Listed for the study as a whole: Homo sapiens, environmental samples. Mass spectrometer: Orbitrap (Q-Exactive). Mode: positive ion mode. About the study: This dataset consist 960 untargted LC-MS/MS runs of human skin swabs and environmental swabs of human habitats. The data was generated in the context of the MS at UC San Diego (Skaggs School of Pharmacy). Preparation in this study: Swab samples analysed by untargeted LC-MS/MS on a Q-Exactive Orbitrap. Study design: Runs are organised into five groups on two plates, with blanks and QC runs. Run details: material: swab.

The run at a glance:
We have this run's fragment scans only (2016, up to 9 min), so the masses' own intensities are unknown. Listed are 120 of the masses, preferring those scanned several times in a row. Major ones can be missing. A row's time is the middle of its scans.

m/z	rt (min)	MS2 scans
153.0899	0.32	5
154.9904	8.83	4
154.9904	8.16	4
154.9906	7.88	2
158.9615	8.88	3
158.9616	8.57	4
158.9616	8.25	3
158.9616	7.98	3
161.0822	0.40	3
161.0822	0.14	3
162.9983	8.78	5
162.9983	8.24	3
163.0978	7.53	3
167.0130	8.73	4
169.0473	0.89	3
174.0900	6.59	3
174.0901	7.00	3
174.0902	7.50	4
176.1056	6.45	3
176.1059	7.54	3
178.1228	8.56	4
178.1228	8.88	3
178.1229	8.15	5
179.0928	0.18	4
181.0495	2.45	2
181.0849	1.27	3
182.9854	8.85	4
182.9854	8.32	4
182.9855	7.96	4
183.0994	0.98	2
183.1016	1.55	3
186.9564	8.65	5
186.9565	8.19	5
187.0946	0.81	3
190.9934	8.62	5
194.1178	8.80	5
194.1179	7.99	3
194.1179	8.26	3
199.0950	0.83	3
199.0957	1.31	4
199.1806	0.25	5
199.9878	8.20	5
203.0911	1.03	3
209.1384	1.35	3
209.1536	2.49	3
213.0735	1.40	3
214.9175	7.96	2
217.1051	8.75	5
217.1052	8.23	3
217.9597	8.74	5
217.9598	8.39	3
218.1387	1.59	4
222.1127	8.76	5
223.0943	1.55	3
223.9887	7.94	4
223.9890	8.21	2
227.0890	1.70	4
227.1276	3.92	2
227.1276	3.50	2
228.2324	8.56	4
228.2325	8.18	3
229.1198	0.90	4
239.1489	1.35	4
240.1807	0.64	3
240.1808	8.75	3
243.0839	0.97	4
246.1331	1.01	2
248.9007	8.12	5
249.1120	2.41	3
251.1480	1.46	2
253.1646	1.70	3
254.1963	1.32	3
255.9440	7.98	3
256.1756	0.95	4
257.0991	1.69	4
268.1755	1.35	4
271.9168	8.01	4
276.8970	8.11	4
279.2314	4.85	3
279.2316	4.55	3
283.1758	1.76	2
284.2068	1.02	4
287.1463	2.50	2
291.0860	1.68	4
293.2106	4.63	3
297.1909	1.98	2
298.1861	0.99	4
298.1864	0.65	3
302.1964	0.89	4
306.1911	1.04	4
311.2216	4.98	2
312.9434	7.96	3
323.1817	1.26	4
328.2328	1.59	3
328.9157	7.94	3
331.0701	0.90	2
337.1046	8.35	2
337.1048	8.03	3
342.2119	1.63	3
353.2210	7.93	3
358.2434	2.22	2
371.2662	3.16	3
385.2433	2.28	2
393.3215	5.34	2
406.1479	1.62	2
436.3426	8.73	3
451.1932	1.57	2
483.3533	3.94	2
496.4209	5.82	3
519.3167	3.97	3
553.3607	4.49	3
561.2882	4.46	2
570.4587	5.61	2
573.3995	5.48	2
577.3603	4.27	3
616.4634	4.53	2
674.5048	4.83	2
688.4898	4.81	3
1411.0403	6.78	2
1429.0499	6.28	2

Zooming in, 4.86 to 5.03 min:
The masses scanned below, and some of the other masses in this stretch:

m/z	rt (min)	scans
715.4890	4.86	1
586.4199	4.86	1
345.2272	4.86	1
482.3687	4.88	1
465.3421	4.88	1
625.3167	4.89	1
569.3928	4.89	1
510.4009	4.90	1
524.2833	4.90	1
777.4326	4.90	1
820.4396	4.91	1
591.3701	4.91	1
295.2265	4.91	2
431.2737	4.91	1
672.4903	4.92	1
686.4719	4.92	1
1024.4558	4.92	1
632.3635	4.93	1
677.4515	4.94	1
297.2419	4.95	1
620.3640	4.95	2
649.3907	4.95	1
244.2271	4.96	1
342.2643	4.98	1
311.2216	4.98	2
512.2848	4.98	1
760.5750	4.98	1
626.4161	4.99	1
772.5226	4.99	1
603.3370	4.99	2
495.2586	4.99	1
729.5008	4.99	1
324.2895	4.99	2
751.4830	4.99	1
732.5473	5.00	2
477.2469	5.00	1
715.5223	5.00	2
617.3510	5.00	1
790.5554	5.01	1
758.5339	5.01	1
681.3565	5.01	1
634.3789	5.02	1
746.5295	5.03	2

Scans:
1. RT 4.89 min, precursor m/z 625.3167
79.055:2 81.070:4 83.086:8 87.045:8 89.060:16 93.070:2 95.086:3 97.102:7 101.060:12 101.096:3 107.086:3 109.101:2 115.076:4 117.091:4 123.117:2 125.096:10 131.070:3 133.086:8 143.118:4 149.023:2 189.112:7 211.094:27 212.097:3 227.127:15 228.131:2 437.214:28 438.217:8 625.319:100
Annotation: Ion formula probably C30H50NaO12+.
Peak assignments: m/z 79.055 C6H7+; m/z 81.070 C6H9+; m/z 83.086 C6H11+; m/z 87.045 C4H7O2+; m/z 89.060 C4H9O2+; m/z 93.070 C7H9+; m/z 95.086 C7H11+; m/z 97.102 C7H13+; m/z 101.060 C5H9O2+; m/z 101.096 C6H13O+; m/z 107.086 C8H11+; m/z 109.101 C8H13+; m/z 115.076 C6H11O2+; m/z 117.091 C6H13O2+; m/z 123.117 C9H15+; m/z 125.096 C8H13O+; m/z 149.023 C8H5O3+; m/z 189.112 C9H17O4+; m/z 211.094 C9H16NaO4+; m/z 437.214 C21H34NaO8+ (loss of C9H16O4); m/z 625.319 C30H50NaO12+ (precursor)

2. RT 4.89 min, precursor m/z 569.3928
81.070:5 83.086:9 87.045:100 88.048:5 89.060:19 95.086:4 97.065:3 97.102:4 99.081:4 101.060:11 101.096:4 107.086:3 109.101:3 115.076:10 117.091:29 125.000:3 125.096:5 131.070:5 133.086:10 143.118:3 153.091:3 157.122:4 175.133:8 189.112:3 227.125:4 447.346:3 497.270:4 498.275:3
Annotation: Small ions: 117.091 C6H13O2+, 115.076 C6H11O2+, 101.060 C5H9O2+, 89.060 C4H9O2+, 87.045 C4H7O2+, 83.086 C6H11+. Tentative formulas, best first: C32H54N2NaO5+ 0.09. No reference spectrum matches.

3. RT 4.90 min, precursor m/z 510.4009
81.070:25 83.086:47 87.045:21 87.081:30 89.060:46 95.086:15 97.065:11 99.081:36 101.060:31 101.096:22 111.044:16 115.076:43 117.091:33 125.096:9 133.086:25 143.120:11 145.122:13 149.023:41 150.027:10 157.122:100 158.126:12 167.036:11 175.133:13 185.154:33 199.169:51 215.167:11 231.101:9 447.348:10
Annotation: Small ions: 125.096 C8H13O+, 117.091 C6H13O2+, 115.076 C6H11O2+, 111.044 C6H7O2+, 101.096 C6H13O+, 101.060 C5H9O2+, 99.081 C6H11O+, 97.065 C6H9O+, 95.086 C7H11+, 89.060 C4H9O2+, 87.081 C5H11O+, 87.045 C4H7O2+, 83.086 C6H11+, 81.070 C6H9+. Tentative formulas, best first: C26H56NO8+ 0.24. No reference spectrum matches.

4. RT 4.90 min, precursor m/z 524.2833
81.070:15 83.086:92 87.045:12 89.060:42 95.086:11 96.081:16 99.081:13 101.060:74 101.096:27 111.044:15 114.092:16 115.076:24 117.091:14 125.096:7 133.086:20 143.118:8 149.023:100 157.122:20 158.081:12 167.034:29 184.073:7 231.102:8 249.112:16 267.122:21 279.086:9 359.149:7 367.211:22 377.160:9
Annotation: Tentative formulas, best first: C27H42NO9+ 0.59; C25H43NNaO9+ 0.22. Top candidate: [M+H]+ of C27H41NO9. If C27H42NO9+: assigned ions: 377.160 C20H25O7+, 367.211 C20H31O6+, 279.086 C14H15O6+, 267.122 C14H19O5+, 249.112 C14H17O4+, 231.102 C14H15O3+, 167.034 C8H7O4+, 158.081 C7H12NO3+, 157.122 C9H17O2+, 149.023 C8H5O3+, 125.096 C8H13O+, 117.091 C6H13O2+, 115.076 C6H11O2+, 114.092 C6H12NO+, 111.044 C6H7O2+, 101.096 C6H13O+, 101.060 C5H9O2+, 99.081 C6H11O+, 96.081 C6H10N+, 95.086 C7H11+, 89.060 C4H9O2+, 87.045 C4H7O2+, 83.086 C6H11+, 81.070 C6H9+. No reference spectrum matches.

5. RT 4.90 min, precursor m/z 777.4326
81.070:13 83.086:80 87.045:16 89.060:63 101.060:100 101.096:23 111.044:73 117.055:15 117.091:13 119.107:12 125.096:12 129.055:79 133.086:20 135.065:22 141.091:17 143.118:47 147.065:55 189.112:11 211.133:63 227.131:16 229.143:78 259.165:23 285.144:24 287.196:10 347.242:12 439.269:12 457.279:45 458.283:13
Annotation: Small ions: 129.055 C6H9O3+, 119.107 C6H15O2+, 117.091 C6H13O2+, 117.055 C5H9O3+, 111.044 C6H7O2+, 101.096 C6H13O+, 101.060 C5H9O2+, 89.060 C4H9O2+, 87.045 C4H7O2+, 83.086 C6H11+, 81.070 C6H9+. Formula: undetermined. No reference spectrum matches.

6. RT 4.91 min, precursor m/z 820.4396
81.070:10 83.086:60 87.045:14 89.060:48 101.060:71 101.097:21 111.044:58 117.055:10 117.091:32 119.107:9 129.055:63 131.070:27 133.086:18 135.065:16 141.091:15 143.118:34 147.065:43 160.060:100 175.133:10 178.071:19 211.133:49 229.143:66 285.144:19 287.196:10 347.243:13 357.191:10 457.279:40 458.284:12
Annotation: Small ions: 129.055 C6H9O3+, 119.107 C6H15O2+, 117.091 C6H13O2+, 117.055 C5H9O3+, 111.044 C6H7O2+, 101.097 C6H13O+, 101.060 C5H9O2+, 89.060 C4H9O2+, 87.045 C4H7O2+, 83.086 C6H11+, 81.070 C6H9+. Formula: undetermined. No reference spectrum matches.

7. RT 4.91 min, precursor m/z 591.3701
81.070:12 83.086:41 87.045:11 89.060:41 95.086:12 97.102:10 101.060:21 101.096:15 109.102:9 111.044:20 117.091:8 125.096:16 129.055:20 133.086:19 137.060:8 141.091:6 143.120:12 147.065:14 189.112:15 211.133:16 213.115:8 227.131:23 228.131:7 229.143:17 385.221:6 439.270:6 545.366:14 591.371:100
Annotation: Losses from the precursor: CH2O2 to 545.366. Small ions: 141.091 C8H13O2+, 129.055 C6H9O3+, 125.096 C8H13O+, 117.091 C6H13O2+, 111.044 C6H7O2+, 109.102 C8H13+, 101.096 C6H13O+, 101.060 C5H9O2+, 97.102 C7H13+, 95.086 C7H11+, 89.060 C4H9O2+, 87.045 C4H7O2+, 83.086 C6H11+, 81.070 C6H9+. Formula: undetermined. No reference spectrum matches.

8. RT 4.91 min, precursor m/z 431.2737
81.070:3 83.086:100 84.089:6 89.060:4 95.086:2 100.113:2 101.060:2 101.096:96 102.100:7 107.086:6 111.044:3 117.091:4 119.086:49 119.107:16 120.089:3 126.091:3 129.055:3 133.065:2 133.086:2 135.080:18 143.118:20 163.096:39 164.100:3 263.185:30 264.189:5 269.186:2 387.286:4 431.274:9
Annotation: Small ions: 119.107 C6H15O2+, 119.086 C9H11+, 107.086 C8H11+, 101.096 C6H13O+, 83.086 C6H11+. Formula: undetermined. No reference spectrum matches.

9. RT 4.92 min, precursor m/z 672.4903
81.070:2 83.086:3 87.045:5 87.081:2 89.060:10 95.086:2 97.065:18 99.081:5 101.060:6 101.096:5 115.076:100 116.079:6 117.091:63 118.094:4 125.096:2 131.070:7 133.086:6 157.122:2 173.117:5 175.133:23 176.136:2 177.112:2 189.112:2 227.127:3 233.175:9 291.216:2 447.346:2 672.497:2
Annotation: Ion C33H70NO12+, likely [M+NH4]+ of C33H66O12; structure open. Confidence 0.84.
Peak assignments: m/z 87.045 C4H7O2+; m/z 89.060 C4H9O2+; m/z 97.065 C6H9O+; m/z 99.081 C6H11O+; m/z 101.060 C5H9O2+; m/z 101.096 C6H13O+; m/z 115.076 C6H11O2+; m/z 117.091 C6H13O2+; m/z 173.117 C9H17O3+; m/z 175.133 C9H19O3+; m/z 233.175 C12H25O4+; m/z 672.497 C33H70NO12+ (precursor)
Possible structures for C33H66O12 [M+NH4]+ (probability): 0.13 CC(O)COC(C)COC(C)COC(C)COC(C)COC(C)COC(C)COC(C)COC(C)COC(C)COCC1CO1 (in silico); 0.87 not listed

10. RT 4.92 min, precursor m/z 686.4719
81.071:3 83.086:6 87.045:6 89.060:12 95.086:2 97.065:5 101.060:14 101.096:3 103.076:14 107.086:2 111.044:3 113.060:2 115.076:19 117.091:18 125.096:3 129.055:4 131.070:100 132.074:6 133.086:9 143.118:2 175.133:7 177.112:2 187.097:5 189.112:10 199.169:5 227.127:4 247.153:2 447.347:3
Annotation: Small ions: 117.091 C6H13O2+, 115.076 C6H11O2+, 103.076 C5H11O2+, 101.060 C5H9O2+, 89.060 C4H9O2+, 87.045 C4H7O2+, 83.086 C6H11+. Tentative formulas, best first: C35H70NNaO8P+ 0.14. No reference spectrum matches.

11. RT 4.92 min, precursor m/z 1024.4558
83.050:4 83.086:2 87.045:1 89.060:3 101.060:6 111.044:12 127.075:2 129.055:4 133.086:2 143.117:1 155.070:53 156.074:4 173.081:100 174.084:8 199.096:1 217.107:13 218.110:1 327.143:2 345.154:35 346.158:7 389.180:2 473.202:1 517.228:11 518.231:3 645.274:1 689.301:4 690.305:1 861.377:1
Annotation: Small ions: 111.044 C6H7O2+, 101.060 C5H9O2+. Formula: undetermined. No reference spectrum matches.

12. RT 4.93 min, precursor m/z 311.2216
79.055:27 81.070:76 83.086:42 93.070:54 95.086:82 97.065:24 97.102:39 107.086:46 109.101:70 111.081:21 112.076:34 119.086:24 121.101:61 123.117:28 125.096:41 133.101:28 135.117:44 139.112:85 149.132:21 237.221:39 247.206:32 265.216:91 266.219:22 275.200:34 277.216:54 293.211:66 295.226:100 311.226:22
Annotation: Ion formula C18H31O4+; adduct and structure open. Confidence 0.99.
Peak assignments: m/z 79.055 C6H7+; m/z 81.070 C6H9+; m/z 83.086 C6H11+; m/z 93.070 C7H9+; m/z 95.086 C7H11+; m/z 97.065 C6H9O+; m/z 97.102 C7H13+; m/z 107.086 C8H11+; m/z 109.101 C8H13+; m/z 111.081 C7H11O+; m/z 119.086 C9H11+ (loss of C9H20O4); m/z 121.101 C9H13+ (loss of C9H18O4); m/z 123.117 C9H15+ (loss of C9H16O4); m/z 125.096 C8H13O+ (loss of C10H18O3); m/z 135.117 C10H15+ (loss of C8H16O4); m/z 139.112 C9H15O+ (loss of C9H16O3); m/z 149.132 C11H17+ (loss of C7H14O4); m/z 237.221 C16H29O+ (loss of C2H2O3); m/z 247.206 C17H27O+ (loss of CH2O2 + H2O); m/z 265.216 C17H29O2+ (loss of CH2O2); m/z 275.200 C18H27O2+ (loss of 2 H2O); m/z 293.211 C18H29O3+ (loss of H2O); m/z 311.226 C18H31O4+ (precursor)

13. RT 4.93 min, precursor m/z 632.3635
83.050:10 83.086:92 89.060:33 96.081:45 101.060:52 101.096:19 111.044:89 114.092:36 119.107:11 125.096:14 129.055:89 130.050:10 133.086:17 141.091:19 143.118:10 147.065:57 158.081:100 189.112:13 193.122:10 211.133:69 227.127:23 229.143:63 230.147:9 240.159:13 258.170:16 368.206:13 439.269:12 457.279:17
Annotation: Tentative formulas, best first: C31H54NO12+ 0.65. If C31H54NO12+: assigned ions: 457.279 C24H41O8+, 439.269 C24H39O7+, 368.206 C19H30NO6+, 258.170 C13H24NO4+, 240.159 C13H22NO3+, 229.143 C12H21O4+, 211.133 C12H19O3+, 193.122 C12H17O2+, 189.112 C9H17O4+, 158.081 C7H12NO3+, 147.065 C6H11O4+, 141.091 C8H13O2+, 129.055 C6H9O3+, 125.096 C8H13O+, 119.107 C6H15O2+, 111.044 C6H7O2+, 101.096 C6H13O+, 101.060 C5H9O2+, 89.060 C4H9O2+, 83.086 C6H11+, 83.050 C5H7O+. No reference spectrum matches.

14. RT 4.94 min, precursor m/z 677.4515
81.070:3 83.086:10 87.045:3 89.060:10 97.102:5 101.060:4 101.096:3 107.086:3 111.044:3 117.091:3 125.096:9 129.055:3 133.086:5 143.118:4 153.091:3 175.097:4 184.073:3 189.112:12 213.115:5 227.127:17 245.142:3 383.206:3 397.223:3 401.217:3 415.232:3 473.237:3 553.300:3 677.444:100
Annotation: Small ions: 129.055 C6H9O3+, 125.096 C8H13O+, 117.091 C6H13O2+, 111.044 C6H7O2+, 107.086 C8H11+, 101.096 C6H13O+, 101.060 C5H9O2+, 97.102 C7H13+, 89.060 C4H9O2+, 87.045 C4H7O2+, 83.086 C6H11+, 81.070 C6H9+. Formula: undetermined. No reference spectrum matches.

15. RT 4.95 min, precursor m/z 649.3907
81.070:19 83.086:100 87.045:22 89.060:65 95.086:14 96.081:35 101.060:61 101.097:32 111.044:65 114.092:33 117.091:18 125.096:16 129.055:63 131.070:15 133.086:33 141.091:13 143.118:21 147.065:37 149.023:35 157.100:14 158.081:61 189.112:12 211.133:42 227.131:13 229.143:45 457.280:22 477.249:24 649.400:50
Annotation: Small ions: 129.055 C6H9O3+, 125.096 C8H13O+, 117.091 C6H13O2+, 114.092 C6H12NO+, 111.044 C6H7O2+, 101.097 C6H13O+, 101.060 C5H9O2+, 96.081 C6H10N+, 95.086 C7H11+, 89.060 C4H9O2+, 87.045 C4H7O2+, 83.086 C6H11+, 81.070 C6H9+. Tentative formulas, best first: C31H57N2O12+ 0.15. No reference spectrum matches.

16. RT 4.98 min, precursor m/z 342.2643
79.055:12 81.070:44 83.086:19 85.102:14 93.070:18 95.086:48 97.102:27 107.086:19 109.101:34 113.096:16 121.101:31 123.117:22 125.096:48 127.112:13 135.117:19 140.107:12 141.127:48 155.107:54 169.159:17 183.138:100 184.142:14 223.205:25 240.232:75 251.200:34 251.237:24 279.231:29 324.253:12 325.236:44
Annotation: Ion formula C19H36NO4+; adduct and structure open. Confidence 1.00.
Peak assignments: m/z 79.055 C6H7+; m/z 81.070 C6H9+; m/z 83.086 C6H11+; m/z 85.102 C6H13+; m/z 93.070 C7H9+; m/z 95.086 C7H11+; m/z 97.102 C7H13+; m/z 107.086 C8H11+; m/z 109.101 C8H13+; m/z 113.096 C7H13O+; m/z 121.101 C9H13+; m/z 123.117 C9H15+; m/z 125.096 C8H13O+; m/z 127.112 C8H15O+; m/z 135.117 C10H15+; m/z 140.107 C8H14NO+; m/z 141.127 C9H17O+; m/z 155.107 C9H15O2+ (loss of C10H21NO2); m/z 169.159 C11H21O+ (loss of C8H15NO3); m/z 183.138 C11H19O2+ (loss of C8H17NO2); m/z 223.205 C15H27O+ (loss of C4H9NO3); m/z 240.232 C15H30NO+ (loss of C4H6O3); m/z 251.200 C16H27O2+ (loss of C3H9NO2); m/z 251.237 C17H31O+ (loss of C2H5NO3); m/z 279.231 C18H31O2+ (loss of CH5NO2); m/z 324.253 C19H34NO3+ (loss of H2O)

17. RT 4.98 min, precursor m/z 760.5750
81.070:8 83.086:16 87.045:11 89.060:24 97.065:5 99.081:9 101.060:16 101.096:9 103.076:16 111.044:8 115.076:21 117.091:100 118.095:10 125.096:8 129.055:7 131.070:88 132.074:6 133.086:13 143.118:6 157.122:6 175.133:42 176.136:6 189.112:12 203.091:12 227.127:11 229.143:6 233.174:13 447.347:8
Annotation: Small ions: 125.096 C8H13O+, 117.091 C6H13O2+, 115.076 C6H11O2+, 111.044 C6H7O2+, 103.076 C5H11O2+, 101.096 C6H13O+, 101.060 C5H9O2+, 99.081 C6H11O+, 97.065 C6H9O+, 89.060 C4H9O2+, 87.045 C4H7O2+, 83.086 C6H11+, 81.070 C6H9+. Formula: undetermined. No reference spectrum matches.

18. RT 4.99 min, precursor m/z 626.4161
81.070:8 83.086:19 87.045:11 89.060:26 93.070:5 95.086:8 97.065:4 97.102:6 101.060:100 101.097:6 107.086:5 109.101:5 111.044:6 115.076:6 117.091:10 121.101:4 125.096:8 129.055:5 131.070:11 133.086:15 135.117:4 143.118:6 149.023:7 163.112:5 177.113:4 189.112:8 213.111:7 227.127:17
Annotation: Small ions: 129.055 C6H9O3+, 125.096 C8H13O+, 117.091 C6H13O2+, 115.076 C6H11O2+, 111.044 C6H7O2+, 109.101 C8H13+, 101.097 C6H13O+, 101.060 C5H9O2+, 97.102 C7H13+, 95.086 C7H11+, 89.060 C4H9O2+, 87.045 C4H7O2+, 83.086 C6H11+, 81.070 C6H9+. Formula: undetermined. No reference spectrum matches.

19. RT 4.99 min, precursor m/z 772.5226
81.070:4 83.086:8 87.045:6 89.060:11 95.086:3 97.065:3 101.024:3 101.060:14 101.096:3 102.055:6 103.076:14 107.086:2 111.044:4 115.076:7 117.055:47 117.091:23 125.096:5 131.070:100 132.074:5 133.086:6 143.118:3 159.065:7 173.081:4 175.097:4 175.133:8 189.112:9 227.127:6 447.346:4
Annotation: Small ions: 117.091 C6H13O2+, 117.055 C5H9O3+, 115.076 C6H11O2+, 103.076 C5H11O2+, 102.055 C4H8NO2+, 101.060 C5H9O2+, 89.060 C4H9O2+, 87.045 C4H7O2+, 83.086 C6H11+. Formula: undetermined. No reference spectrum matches.

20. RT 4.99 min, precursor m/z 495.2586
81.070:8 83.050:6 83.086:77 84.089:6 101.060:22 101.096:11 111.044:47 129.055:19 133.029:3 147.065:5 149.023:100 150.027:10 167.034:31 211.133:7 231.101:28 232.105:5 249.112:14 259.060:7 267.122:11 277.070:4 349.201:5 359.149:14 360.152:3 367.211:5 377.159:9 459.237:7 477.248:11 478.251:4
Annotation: Ion formula C26H39O9+; adduct and structure open. Confidence 0.96.
Peak assignments: m/z 81.070 C6H9+; m/z 83.050 C5H7O+; m/z 83.086 C6H11+; m/z 101.060 C5H9O2+; m/z 101.096 C6H13O+; m/z 111.044 C6H7O2+; m/z 129.055 C6H9O3+; m/z 147.065 C6H11O4+; m/z 149.023 C8H5O3+; m/z 167.034 C8H7O4+; m/z 211.133 C12H19O3+; m/z 231.101 C14H15O3+; m/z 249.112 C14H17O4+; m/z 259.060 C14H11O5+; m/z 267.122 C14H19O5+; m/z 349.201 C20H29O5+ (loss of C6H10O4); m/z 367.211 C20H31O6+ (loss of C6H8O3); m/z 377.159 C20H25O7+ (loss of C6H14O2); m/z 459.237 C26H35O7+ (loss of 2 H2O); m/z 477.248 C26H37O8+ (loss of H2O)

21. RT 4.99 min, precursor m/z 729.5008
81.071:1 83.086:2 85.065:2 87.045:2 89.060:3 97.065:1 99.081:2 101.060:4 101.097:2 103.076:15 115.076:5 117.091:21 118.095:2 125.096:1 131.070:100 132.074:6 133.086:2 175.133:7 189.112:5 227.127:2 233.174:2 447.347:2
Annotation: Ion formula C36H73O14+; adduct and structure open. Confidence 0.92. Class: Organooxygen compounds.
Peak assignments: m/z 101.060 C5H9O2+; m/z 103.076 C5H11O2+; m/z 115.076 C6H11O2+; m/z 117.091 C6H13O2+; m/z 175.133 C9H19O3+; m/z 189.112 C9H17O4+

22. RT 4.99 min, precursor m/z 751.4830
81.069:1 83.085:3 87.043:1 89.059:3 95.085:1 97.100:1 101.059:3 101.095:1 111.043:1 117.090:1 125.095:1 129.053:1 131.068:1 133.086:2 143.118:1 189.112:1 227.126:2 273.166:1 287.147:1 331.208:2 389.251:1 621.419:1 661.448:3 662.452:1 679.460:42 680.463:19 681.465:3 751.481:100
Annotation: Ion C36H72NaO14+, likely [M+Na]+ of C36H72O14; structure open. This ion alone may not settle the call. Confidence 0.79.
Peak assignments: m/z 679.460 C33H68NaO12+ (loss of C3H4O2); m/z 751.481 C36H72NaO14+ (precursor)

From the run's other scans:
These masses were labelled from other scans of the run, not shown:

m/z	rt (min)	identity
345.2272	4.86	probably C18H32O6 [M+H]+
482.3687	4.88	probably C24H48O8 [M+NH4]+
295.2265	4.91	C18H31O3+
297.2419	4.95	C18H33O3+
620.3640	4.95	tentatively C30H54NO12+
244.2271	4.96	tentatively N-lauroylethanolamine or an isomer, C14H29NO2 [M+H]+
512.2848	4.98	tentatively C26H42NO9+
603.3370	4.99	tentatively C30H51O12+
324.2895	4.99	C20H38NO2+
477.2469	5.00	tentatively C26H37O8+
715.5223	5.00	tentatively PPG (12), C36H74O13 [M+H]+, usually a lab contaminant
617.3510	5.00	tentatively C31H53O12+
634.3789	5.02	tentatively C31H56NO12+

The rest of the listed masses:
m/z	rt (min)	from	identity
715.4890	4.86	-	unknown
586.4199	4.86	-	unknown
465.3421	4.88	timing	probably [M+H]+ of the molecule that gives 482.3687 (C24H48O8)
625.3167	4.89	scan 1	tentatively C30H50NaO12+
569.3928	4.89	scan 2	unknown
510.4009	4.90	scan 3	unknown
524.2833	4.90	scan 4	unknown
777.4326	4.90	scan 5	unknown
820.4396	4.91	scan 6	unknown
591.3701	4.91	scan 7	unknown
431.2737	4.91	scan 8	unknown
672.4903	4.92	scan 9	probably C33H66O12 [M+NH4]+
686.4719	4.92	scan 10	unknown
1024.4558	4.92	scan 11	unknown
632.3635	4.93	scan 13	unknown
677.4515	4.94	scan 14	unknown
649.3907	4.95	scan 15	unknown
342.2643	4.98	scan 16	C19H36NO4+
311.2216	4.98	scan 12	C18H31O4+
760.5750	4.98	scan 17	unknown
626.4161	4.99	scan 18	unknown
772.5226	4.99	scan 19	unknown
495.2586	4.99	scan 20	C26H39O9+
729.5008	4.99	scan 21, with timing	probably [M+H]+ of the molecule that gives 751.4830 (C36H72O14)
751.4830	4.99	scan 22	probably C36H72O14 [M+Na]+
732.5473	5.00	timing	probably [M+NH4]+ of the molecule that gives 715.5223 (tentatively PPG (12)), usually a lab contaminant
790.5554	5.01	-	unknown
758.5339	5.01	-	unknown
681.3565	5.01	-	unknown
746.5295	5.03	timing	probably [M+NH4]+ of the molecule that gives 751.4830 (C36H72O14)

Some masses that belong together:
- At 4.88 min, 2 masses probably come from one molecule, C24H48O8: 482.3687 [M+NH4]+ and 465.3421 [M+H]+.
- At 4.99 min, 3 masses probably come from one molecule, C36H72O14: 751.4830 [M+Na]+, 729.5008 [M+H]+ and 746.5295 [M+NH4]+.
- At 5.00 min, 2 masses probably come from one molecule, tentatively PPG (12) (C36H74O13), usually a lab contaminant: 715.5223 [M+H]+ and 732.5473 [M+NH4]+.